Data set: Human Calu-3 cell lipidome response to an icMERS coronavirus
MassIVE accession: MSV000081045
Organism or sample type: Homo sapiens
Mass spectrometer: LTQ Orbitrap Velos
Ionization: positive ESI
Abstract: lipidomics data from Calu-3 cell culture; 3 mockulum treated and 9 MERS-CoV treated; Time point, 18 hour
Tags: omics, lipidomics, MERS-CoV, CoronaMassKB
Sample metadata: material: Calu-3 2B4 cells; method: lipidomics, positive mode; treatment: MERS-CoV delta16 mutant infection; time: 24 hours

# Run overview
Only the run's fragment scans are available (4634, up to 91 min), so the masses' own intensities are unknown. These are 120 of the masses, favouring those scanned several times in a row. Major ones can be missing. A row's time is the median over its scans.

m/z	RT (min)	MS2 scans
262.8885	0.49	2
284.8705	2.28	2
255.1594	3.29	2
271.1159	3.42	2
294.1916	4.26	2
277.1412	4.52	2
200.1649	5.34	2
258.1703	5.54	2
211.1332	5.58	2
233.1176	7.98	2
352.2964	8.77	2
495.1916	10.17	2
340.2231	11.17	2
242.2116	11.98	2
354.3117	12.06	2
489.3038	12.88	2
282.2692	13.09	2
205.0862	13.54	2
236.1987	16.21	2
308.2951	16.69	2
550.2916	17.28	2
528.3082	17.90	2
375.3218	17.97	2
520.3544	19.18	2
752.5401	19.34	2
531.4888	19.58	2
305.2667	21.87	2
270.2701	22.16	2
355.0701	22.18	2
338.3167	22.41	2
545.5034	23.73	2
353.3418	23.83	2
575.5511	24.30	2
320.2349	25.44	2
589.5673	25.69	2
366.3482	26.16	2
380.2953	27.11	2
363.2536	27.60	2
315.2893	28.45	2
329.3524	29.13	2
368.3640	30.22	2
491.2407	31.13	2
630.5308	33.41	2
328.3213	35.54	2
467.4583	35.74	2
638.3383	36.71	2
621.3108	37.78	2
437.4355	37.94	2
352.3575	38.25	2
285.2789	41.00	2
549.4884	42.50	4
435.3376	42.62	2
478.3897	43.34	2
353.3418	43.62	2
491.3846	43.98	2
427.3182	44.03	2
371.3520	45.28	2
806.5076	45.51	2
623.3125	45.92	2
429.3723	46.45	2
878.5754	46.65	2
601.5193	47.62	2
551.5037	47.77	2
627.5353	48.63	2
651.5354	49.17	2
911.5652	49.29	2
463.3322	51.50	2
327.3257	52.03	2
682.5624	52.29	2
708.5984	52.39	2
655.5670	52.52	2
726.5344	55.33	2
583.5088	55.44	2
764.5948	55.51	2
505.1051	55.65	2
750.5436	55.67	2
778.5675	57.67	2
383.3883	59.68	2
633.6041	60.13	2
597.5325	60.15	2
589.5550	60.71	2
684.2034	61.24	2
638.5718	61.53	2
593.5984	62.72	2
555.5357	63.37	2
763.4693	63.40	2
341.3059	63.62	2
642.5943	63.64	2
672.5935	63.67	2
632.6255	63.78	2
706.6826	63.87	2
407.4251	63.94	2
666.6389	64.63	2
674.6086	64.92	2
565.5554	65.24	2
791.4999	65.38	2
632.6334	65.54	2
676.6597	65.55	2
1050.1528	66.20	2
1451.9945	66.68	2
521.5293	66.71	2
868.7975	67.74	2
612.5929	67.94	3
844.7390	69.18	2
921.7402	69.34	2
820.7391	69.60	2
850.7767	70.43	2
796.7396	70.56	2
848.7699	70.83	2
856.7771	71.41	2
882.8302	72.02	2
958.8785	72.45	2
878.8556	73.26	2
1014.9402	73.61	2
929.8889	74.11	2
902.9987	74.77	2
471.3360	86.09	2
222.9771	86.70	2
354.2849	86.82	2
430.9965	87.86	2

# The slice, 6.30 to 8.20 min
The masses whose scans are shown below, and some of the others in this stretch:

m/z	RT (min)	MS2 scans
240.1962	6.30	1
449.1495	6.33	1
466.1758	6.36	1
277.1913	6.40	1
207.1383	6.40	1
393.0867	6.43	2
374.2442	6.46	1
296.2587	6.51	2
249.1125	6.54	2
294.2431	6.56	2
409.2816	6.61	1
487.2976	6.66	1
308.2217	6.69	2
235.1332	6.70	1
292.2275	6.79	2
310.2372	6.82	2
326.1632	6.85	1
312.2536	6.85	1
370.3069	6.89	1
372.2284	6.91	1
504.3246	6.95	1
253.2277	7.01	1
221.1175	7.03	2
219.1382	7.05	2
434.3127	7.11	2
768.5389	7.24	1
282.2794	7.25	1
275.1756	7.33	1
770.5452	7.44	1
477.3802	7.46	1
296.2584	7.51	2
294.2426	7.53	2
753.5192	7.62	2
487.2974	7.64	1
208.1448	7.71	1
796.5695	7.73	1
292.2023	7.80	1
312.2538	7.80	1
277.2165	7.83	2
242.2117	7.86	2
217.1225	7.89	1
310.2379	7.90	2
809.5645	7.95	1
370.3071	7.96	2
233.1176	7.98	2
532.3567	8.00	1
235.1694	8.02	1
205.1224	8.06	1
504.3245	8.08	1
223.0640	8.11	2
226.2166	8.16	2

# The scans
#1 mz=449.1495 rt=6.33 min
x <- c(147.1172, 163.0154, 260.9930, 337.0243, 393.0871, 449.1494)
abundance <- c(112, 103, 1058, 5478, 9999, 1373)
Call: Ion formula probably C19H31O8P2+. A better scan would help confirm this.
Structure candidates for C19H30O8P2 [M+H]+, most likely first: 0.32 CC(C)(C)c1ccc(OP2(=O)OCC3(COP(=O)(O)OC3)CO2)c(C(C)(C)C)c1 | 0.68 something else
Assigned peaks: 260.9930: C5H11O8P2+ | 337.0243: C11H15O8P2+ | 393.0871: C15H23O8P2+ (C4H8 lost) | 449.1494: C19H31O8P2+ precursor

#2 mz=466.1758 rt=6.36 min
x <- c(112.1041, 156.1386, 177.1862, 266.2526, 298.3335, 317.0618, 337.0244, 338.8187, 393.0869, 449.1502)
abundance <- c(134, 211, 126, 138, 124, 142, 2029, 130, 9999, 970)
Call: Ranked ion formulas (unconfirmed): C28H24N3O4+ 0.78. Assuming C28H24N3O4+: assigned product ions: 449.1502 C28H21N2O4+, 393.0869 C24H13N2O4+.

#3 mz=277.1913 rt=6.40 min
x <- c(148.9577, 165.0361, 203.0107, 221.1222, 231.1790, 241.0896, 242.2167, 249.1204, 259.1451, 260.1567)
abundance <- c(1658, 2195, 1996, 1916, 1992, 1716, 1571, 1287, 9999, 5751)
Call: Ion formula probably C16H25N2O2+. A better scan would help confirm this. Much of the strong signal is not assigned to this ion.

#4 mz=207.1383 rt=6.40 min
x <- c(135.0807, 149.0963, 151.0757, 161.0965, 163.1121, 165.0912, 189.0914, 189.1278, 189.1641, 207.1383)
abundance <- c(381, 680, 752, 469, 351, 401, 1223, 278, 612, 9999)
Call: Composition C13H19O2+; not identified further.
Assigned peaks: 135.0807: C9H11O+ (C4H8O lost) | 149.0963: C10H13O+ (C3H6O lost) | 151.0757: C9H11O2+ (C4H8 lost) | 161.0965: C11H13O+ (C2H6O lost) | 163.1121: C11H15O+ (C2H4O lost) | 165.0912: C10H13O2+ (C3H6 lost) | 189.1278: C13H17O+ (H2O lost) | 207.1383: C13H19O2+ precursor

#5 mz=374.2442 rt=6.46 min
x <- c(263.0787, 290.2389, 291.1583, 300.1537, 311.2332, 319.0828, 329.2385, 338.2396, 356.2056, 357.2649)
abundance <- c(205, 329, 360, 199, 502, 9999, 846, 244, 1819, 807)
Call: Ion formula probably C21H32N3O3+. Another ion of the same compound would help confirm this. Much of the strong signal is not assigned to this ion.

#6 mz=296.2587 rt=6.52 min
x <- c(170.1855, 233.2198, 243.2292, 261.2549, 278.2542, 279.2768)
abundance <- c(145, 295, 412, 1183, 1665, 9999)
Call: Ion formula probably C18H34NO2+. Much of the strong signal is not assigned to this ion.

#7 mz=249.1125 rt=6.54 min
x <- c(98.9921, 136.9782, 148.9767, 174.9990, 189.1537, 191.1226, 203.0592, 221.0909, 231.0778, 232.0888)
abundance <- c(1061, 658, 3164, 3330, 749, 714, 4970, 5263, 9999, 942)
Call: Composition C14H17O4+; not identified further. A better scan would help confirm this. Much of the strong signal is not assigned to this ion.

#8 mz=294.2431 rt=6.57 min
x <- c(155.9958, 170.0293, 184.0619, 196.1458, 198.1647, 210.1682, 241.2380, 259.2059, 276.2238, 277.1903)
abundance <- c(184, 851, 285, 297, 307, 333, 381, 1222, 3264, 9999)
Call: Ion formula probably C18H32NO2+. A better scan would help confirm this. Much of the strong signal is not assigned to this ion.

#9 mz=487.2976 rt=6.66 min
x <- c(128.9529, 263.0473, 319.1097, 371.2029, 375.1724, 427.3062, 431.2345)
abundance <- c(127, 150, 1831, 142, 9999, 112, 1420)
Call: [M+H]+ of C29H43O4P; best candidate, uncertain: CC(C)(C)c1cc2c(c(C(C)(C)C)c1)OP(=O)(O)Oc1c(cc(C(C)(C)C)cc1C(C)(C)C)C2. Class: Organic phosphoric acids and derivatives.
Structure candidates for C29H43O4P [M+H]+, most likely first: 0.53 CC(C)(C)c1cc2c(c(C(C)(C)C)c1)OP(=O)(O)Oc1c(cc(C(C)(C)C)cc1C(C)(C)C)C2 | 0.04 CC(C)(C)c1ccc2c(C(C)(C)C)c1Cc1c(C(C)(C)C)ccc(c1C(C)(C)C)OP(=O)(O)O2 | 0.04 COP1(=O)Oc2c(cc(C(C)(C)C)cc2C(C)(C)C)-c2cc(C(C)(C)C)cc(C(C)(C)C)c2O1 | 0.04 CC(C)(C)c1cc2c(c(C(C)(C)C)c1)Cc1c(cc(C(C)(C)C)cc1C(C)(C)C)OP(=O)(O)O2 | 0.35 something else
Assigned peaks: 319.1097: C17H20O4P+ | 375.1724: C21H28O4P+ | 431.2345: C25H36O4P+ (C4H8 lost)

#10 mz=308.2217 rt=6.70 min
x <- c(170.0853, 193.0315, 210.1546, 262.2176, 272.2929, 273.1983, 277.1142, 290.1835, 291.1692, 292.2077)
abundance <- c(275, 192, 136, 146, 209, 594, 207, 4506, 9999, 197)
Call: Ion formula probably C18H30NO3+. A better scan would help confirm this. Much of the strong signal is not assigned to this ion.

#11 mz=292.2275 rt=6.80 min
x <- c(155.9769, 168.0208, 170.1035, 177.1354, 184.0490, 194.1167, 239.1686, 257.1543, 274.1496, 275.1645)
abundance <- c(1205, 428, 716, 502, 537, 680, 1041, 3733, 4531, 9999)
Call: Ion formula probably C18H30NO2+. Much of the strong signal is not assigned to this ion.

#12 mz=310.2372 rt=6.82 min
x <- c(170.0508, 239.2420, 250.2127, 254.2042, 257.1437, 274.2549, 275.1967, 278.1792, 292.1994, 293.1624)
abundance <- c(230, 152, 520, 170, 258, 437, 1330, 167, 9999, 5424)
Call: Ion formula probably C18H32NO3+. Another ion of the same compound would help confirm this. Much of the strong signal is not assigned to this ion.

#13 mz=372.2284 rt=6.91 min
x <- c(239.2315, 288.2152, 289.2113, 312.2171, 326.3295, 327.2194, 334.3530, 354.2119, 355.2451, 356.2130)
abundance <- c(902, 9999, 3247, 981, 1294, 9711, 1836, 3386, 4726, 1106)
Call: Composition C21H30N3O3+; not identified further. A better scan would help confirm this. Much of the strong signal is not assigned to this ion.

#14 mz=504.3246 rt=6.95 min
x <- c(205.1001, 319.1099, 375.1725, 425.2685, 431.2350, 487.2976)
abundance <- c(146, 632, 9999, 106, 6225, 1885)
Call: Ion formula probably C29H47NO4P+.
Structure candidates for C29H43O4P [M+NH4]+, most likely first: 0.47 CC(C)(C)c1cc2c(c(C(C)(C)C)c1)OP(=O)(O)Oc1c(cc(C(C)(C)C)cc1C(C)(C)C)C2 | 0.53 something else
Assigned peaks: 319.1099: C17H20O4P+ | 375.1725: C21H28O4P+ | 431.2350: C25H36O4P+ (C4H11N lost) | 487.2976: C29H44O4P+ (NH3 lost)

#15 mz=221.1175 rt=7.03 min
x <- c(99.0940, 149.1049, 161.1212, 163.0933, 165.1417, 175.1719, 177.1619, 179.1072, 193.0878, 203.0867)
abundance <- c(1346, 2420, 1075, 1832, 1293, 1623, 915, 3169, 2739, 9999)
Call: Composition C13H17O3+; not identified further. A better scan would help confirm this. Much of the strong signal is not assigned to this ion.

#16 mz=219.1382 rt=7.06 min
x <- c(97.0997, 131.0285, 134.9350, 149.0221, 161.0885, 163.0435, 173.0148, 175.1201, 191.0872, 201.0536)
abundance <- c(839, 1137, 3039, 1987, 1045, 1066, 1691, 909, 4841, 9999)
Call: Composition C14H19O2+; not identified further. A better scan would help confirm this. Much of the strong signal is not assigned to this ion.

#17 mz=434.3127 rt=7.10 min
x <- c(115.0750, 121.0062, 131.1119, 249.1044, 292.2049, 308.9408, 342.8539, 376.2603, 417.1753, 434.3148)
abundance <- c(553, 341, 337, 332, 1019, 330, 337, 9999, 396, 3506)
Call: C23H40N5O3+; most likely C23H39N5O3 as [M+H]+. No structure assigned. A better scan would help confirm this.
Assigned peaks: 115.0750: C6H11O2+ | 292.2049: C18H28O3+• | 376.2603: C21H34N3O3+ (C2H6N2 lost) | 434.3148: C23H40N5O3+ precursor

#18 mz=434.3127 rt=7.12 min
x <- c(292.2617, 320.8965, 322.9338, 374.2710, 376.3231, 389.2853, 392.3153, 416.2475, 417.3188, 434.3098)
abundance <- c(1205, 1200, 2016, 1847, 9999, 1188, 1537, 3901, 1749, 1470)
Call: Ion formula probably C23H40N5O3+. A better scan would help confirm this.

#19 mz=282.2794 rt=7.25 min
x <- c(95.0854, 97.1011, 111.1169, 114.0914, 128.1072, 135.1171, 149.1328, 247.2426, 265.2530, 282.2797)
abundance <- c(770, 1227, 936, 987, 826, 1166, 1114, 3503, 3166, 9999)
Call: A weak lead: FA 18:1 amide, C18H35NO, [M+H]+.
Assigned peaks: 95.0854: C7H11+ | 97.1011: C7H13+ | 111.1169: C8H15+ | 114.0914: C6H12NO+ | 128.1072: C7H14NO+ | 135.1171: C10H15+ | 149.1328: C11H17+ | 247.2426: C18H31+ (H2O + NH3 lost) | 265.2530: C18H33O+ (NH3 lost) | 282.2797: C18H36NO+ precursor

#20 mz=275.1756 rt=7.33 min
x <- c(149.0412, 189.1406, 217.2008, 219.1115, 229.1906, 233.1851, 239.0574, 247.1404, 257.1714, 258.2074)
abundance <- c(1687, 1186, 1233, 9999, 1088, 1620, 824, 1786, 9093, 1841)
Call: Ion formula probably C16H23N2O2+. A better scan would help confirm this.

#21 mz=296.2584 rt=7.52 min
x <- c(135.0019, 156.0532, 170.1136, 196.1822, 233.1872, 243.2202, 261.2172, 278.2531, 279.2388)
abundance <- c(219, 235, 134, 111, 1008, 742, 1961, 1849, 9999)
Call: Composition C18H34NO2+; not identified further. A better scan would help confirm this. Much of the strong signal is not assigned to this ion.

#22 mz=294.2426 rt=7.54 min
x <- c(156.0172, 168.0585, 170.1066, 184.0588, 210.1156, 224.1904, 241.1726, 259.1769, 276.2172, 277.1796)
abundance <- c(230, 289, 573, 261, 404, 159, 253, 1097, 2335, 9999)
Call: Ion formula probably C18H32NO2+. Another ion of the same compound would help confirm this. Much of the strong signal is not assigned to this ion.

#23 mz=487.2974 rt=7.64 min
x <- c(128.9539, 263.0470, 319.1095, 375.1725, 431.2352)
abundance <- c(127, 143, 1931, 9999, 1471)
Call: [M+H]+ of C29H43O4P; best candidate, uncertain: CC(C)(C)c1cc2c(c(C(C)(C)C)c1)OP(=O)(O)Oc1c(cc(C(C)(C)C)cc1C(C)(C)C)C2. Class: Organic phosphoric acids and derivatives.
Structure candidates for C29H43O4P [M+H]+, most likely first: 0.54 CC(C)(C)c1cc2c(c(C(C)(C)C)c1)OP(=O)(O)Oc1c(cc(C(C)(C)C)cc1C(C)(C)C)C2 | 0.04 CC(C)(C)c1ccc2c(C(C)(C)C)c1Cc1c(C(C)(C)C)ccc(c1C(C)(C)C)OP(=O)(O)O2 | 0.04 COP1(=O)Oc2c(cc(C(C)(C)C)cc2C(C)(C)C)-c2cc(C(C)(C)C)cc(C(C)(C)C)c2O1 | 0.04 CC(C)(C)c1cc2c(c(C(C)(C)C)c1)Cc1c(cc(C(C)(C)C)cc1C(C)(C)C)OP(=O)(O)O2 | 0.34 something else
Assigned peaks: 319.1095: C17H20O4P+ | 375.1725: C21H28O4P+ | 431.2352: C25H36O4P+ (C4H8 lost)

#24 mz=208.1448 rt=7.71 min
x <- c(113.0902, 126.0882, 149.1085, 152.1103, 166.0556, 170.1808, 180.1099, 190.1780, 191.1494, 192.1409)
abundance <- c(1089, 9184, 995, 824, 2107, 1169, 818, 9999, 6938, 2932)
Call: Composition C11H18N3O+; not identified further. A better scan would help confirm this. Much of the strong signal is not assigned to this ion.

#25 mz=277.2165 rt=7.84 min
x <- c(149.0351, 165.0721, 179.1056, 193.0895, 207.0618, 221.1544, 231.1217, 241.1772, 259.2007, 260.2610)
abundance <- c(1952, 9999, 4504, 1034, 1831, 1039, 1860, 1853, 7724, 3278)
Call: Composition C18H29O2+; not identified further. A better scan would help confirm this. Much of the strong signal is not assigned to this ion.

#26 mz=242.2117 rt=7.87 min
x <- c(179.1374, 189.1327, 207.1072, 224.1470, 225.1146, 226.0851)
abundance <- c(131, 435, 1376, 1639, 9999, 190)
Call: Ion formula probably C14H28NO2+. Much of the strong signal is not assigned to this ion.

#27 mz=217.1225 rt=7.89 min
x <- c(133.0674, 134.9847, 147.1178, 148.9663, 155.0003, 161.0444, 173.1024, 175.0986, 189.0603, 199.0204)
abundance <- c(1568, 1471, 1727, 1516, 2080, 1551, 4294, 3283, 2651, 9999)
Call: Ion formula probably C14H17O2+. May be an in-source fragment. Much of the strong signal is not assigned to this ion.

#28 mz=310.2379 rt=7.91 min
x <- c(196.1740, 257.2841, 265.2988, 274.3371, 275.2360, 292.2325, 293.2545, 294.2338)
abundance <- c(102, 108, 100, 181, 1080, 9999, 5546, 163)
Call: Ion formula probably C18H32NO3+. Much of the strong signal is not assigned to this ion.

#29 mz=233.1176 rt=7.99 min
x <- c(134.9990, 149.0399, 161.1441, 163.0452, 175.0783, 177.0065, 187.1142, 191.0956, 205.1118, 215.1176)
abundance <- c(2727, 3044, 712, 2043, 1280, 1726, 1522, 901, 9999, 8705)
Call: Composition C14H17O3+; not identified further. A better scan would help confirm this. Much of the strong signal is not assigned to this ion.

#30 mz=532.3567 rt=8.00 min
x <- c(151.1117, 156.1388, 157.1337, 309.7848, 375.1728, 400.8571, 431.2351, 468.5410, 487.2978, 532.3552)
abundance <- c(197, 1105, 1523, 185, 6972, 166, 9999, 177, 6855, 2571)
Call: Mass differences fit C2H7N to 487.2978. Fragments with one fitting formula: 157.1337 C8H17N2O+, 156.1388 C9H18NO+. Ranked ion formulas (unconfirmed): C30H50N3O3S+ 0.47.

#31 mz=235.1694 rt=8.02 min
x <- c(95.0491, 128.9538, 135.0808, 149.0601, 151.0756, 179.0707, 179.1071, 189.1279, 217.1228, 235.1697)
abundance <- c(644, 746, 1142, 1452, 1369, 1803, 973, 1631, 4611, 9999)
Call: C15H23O2+; most likely C15H22O2 as [M+H]+. No structure assigned.
Structure candidates for C15H22O2 [M+H]+, most likely first: 0.06 Polygodial, CC1(C)CCCC2(C)C(C=O)C(C=O)=CCC12 | 0.05 Acremeremophilane G, C=C(C)C1CC2(C)C(=CC1=O)CC(O)CC2C | 0.04 CC1(C)CCCC2(C)c3cocc3C(O)CC12 | 0.04 8beta-Hydroxy-3-longipinen-5-one, CC1=CC(=O)C2C3C1C2(C)C(O)CCC3(C)C | 0.81 something else
Assigned peaks: 95.0491: C6H7O+ | 135.0808: C9H11O+ | 149.0601: C9H9O2+ (C6H14 lost) | 151.0756: C9H11O2+ (C6H12 lost) | 179.1071: C11H15O2+ (C4H8 lost) | 189.1279: C13H17O+ (C2H6O lost) | 235.1697: C15H23O2+ precursor

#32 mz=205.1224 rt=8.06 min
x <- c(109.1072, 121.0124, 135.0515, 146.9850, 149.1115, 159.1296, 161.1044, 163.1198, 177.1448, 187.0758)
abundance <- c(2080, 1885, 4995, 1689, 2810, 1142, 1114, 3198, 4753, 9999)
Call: Composition C13H17O2+; not identified further. A better scan would help confirm this. Much of the strong signal is not assigned to this ion.

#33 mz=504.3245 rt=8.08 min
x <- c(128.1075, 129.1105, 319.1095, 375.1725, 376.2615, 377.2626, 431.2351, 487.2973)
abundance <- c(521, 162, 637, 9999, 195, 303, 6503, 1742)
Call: Ion formula probably C29H47NO4P+.
Structure candidates for C29H43O4P [M+NH4]+, most likely first: 0.47 CC(C)(C)c1cc2c(c(C(C)(C)C)c1)OP(=O)(O)Oc1c(cc(C(C)(C)C)cc1C(C)(C)C)C2 | 0.53 something else
Assigned peaks: 319.1095: C17H20O4P+ | 375.1725: C21H28O4P+ | 431.2351: C25H36O4P+ (C4H11N lost) | 487.2973: C29H44O4P+ (NH3 lost)

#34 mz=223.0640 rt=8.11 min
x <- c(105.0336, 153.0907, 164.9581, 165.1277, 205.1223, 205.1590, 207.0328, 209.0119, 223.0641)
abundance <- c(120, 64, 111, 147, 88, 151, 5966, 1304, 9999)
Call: Likely siloxane background ion.

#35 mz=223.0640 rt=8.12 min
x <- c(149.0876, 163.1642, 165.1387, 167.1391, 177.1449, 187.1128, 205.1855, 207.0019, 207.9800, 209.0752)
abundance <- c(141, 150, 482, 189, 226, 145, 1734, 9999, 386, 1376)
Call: Likely siloxane background ion. A better scan would help confirm this.

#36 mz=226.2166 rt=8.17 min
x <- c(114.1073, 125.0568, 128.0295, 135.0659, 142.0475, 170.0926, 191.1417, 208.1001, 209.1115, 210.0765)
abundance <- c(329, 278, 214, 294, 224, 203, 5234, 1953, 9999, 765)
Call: Composition C14H28NO+; not identified further. A better scan would help confirm this. Much of the strong signal is not assigned to this ion.

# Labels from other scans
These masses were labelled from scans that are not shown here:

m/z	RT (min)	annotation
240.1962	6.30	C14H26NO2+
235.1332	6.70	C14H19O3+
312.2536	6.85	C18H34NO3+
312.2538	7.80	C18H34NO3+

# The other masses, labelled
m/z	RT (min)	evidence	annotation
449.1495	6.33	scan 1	tentatively C19H31O8P2+
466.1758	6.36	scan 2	no label
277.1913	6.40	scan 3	tentatively C16H25N2O2+ (the spectrum may be mixed)
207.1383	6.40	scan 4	C13H19O2+
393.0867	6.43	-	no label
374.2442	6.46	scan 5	tentatively C21H32N3O3+ (the spectrum may be mixed)
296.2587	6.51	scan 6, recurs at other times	tentatively C18H34NO2+ (the spectrum may be mixed) (perhaps background, or a peak's tail)
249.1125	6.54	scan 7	probably C14H17O4+ (the spectrum may be mixed)
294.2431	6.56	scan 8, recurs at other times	tentatively C18H32NO2+ (the spectrum may be mixed) (perhaps background, or a peak's tail)
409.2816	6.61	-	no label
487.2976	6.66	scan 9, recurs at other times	tentatively CC(C)(C)c1cc2c(c(C(C)(C)C)c1)OP(=O)(O)Oc1c(cc(C(C)(C)C)cc1C(C)(C)C)C2, C29H43O4P [M+H]+, usually a lab contaminant (perhaps background, or a peak's tail)
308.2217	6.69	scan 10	tentatively C18H30NO3+ (the spectrum may be mixed)
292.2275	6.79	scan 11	tentatively C18H30NO2+ (the spectrum may be mixed)
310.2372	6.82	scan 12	tentatively C18H32NO3+ (the spectrum may be mixed)
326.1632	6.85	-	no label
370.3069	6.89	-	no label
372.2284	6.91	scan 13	probably C21H30N3O3+ (the spectrum may be mixed)
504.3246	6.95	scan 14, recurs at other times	tentatively C29H47NO4P+ (perhaps background, or a peak's tail)
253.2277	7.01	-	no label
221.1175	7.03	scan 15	probably C13H17O3+ (the spectrum may be mixed)
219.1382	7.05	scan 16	probably C14H19O2+ (the spectrum may be mixed)
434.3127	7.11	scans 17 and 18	probably C23H39N5O3 [M+H]+
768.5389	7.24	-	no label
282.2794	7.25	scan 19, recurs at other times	tentatively FA 18:1 amide, C18H35NO [M+H]+, usually a lab contaminant (perhaps background, or a peak's tail)
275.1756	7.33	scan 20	tentatively C16H23N2O2+
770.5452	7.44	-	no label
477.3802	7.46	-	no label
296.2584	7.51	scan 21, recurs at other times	probably C18H34NO2+ (the spectrum may be mixed) (perhaps background, or a peak's tail)
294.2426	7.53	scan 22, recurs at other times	tentatively C18H32NO2+ (the spectrum may be mixed) (perhaps background, or a peak's tail)
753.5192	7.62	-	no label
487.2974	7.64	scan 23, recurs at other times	tentatively CC(C)(C)c1cc2c(c(C(C)(C)C)c1)OP(=O)(O)Oc1c(cc(C(C)(C)C)cc1C(C)(C)C)C2, C29H43O4P [M+H]+, usually a lab contaminant (perhaps background, or a peak's tail)
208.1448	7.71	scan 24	probably C11H18N3O+ (the spectrum may be mixed)
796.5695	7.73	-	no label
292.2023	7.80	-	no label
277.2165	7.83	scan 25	probably C18H29O2+ (the spectrum may be mixed)
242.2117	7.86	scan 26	tentatively C14H28NO2+ (the spectrum may be mixed)
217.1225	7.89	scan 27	tentatively C14H17O2+ (the spectrum may be mixed)
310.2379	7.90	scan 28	tentatively C18H32NO3+ (the spectrum may be mixed)
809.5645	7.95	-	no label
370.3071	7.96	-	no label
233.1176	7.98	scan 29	probably C14H17O3+ (the spectrum may be mixed)
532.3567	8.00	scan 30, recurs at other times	no label (perhaps background, or a peak's tail)
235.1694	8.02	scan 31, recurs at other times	probably C15H22O2 [M+H]+ (perhaps background, or a peak's tail)
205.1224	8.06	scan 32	probably C13H17O2+ (the spectrum may be mixed)
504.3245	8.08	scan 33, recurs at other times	tentatively C29H47NO4P+ (perhaps background, or a peak's tail)
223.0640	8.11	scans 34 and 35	probably a siloxane background ion
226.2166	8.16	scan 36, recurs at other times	probably C14H28NO+ (the spectrum may be mixed) (perhaps background, or a peak's tail)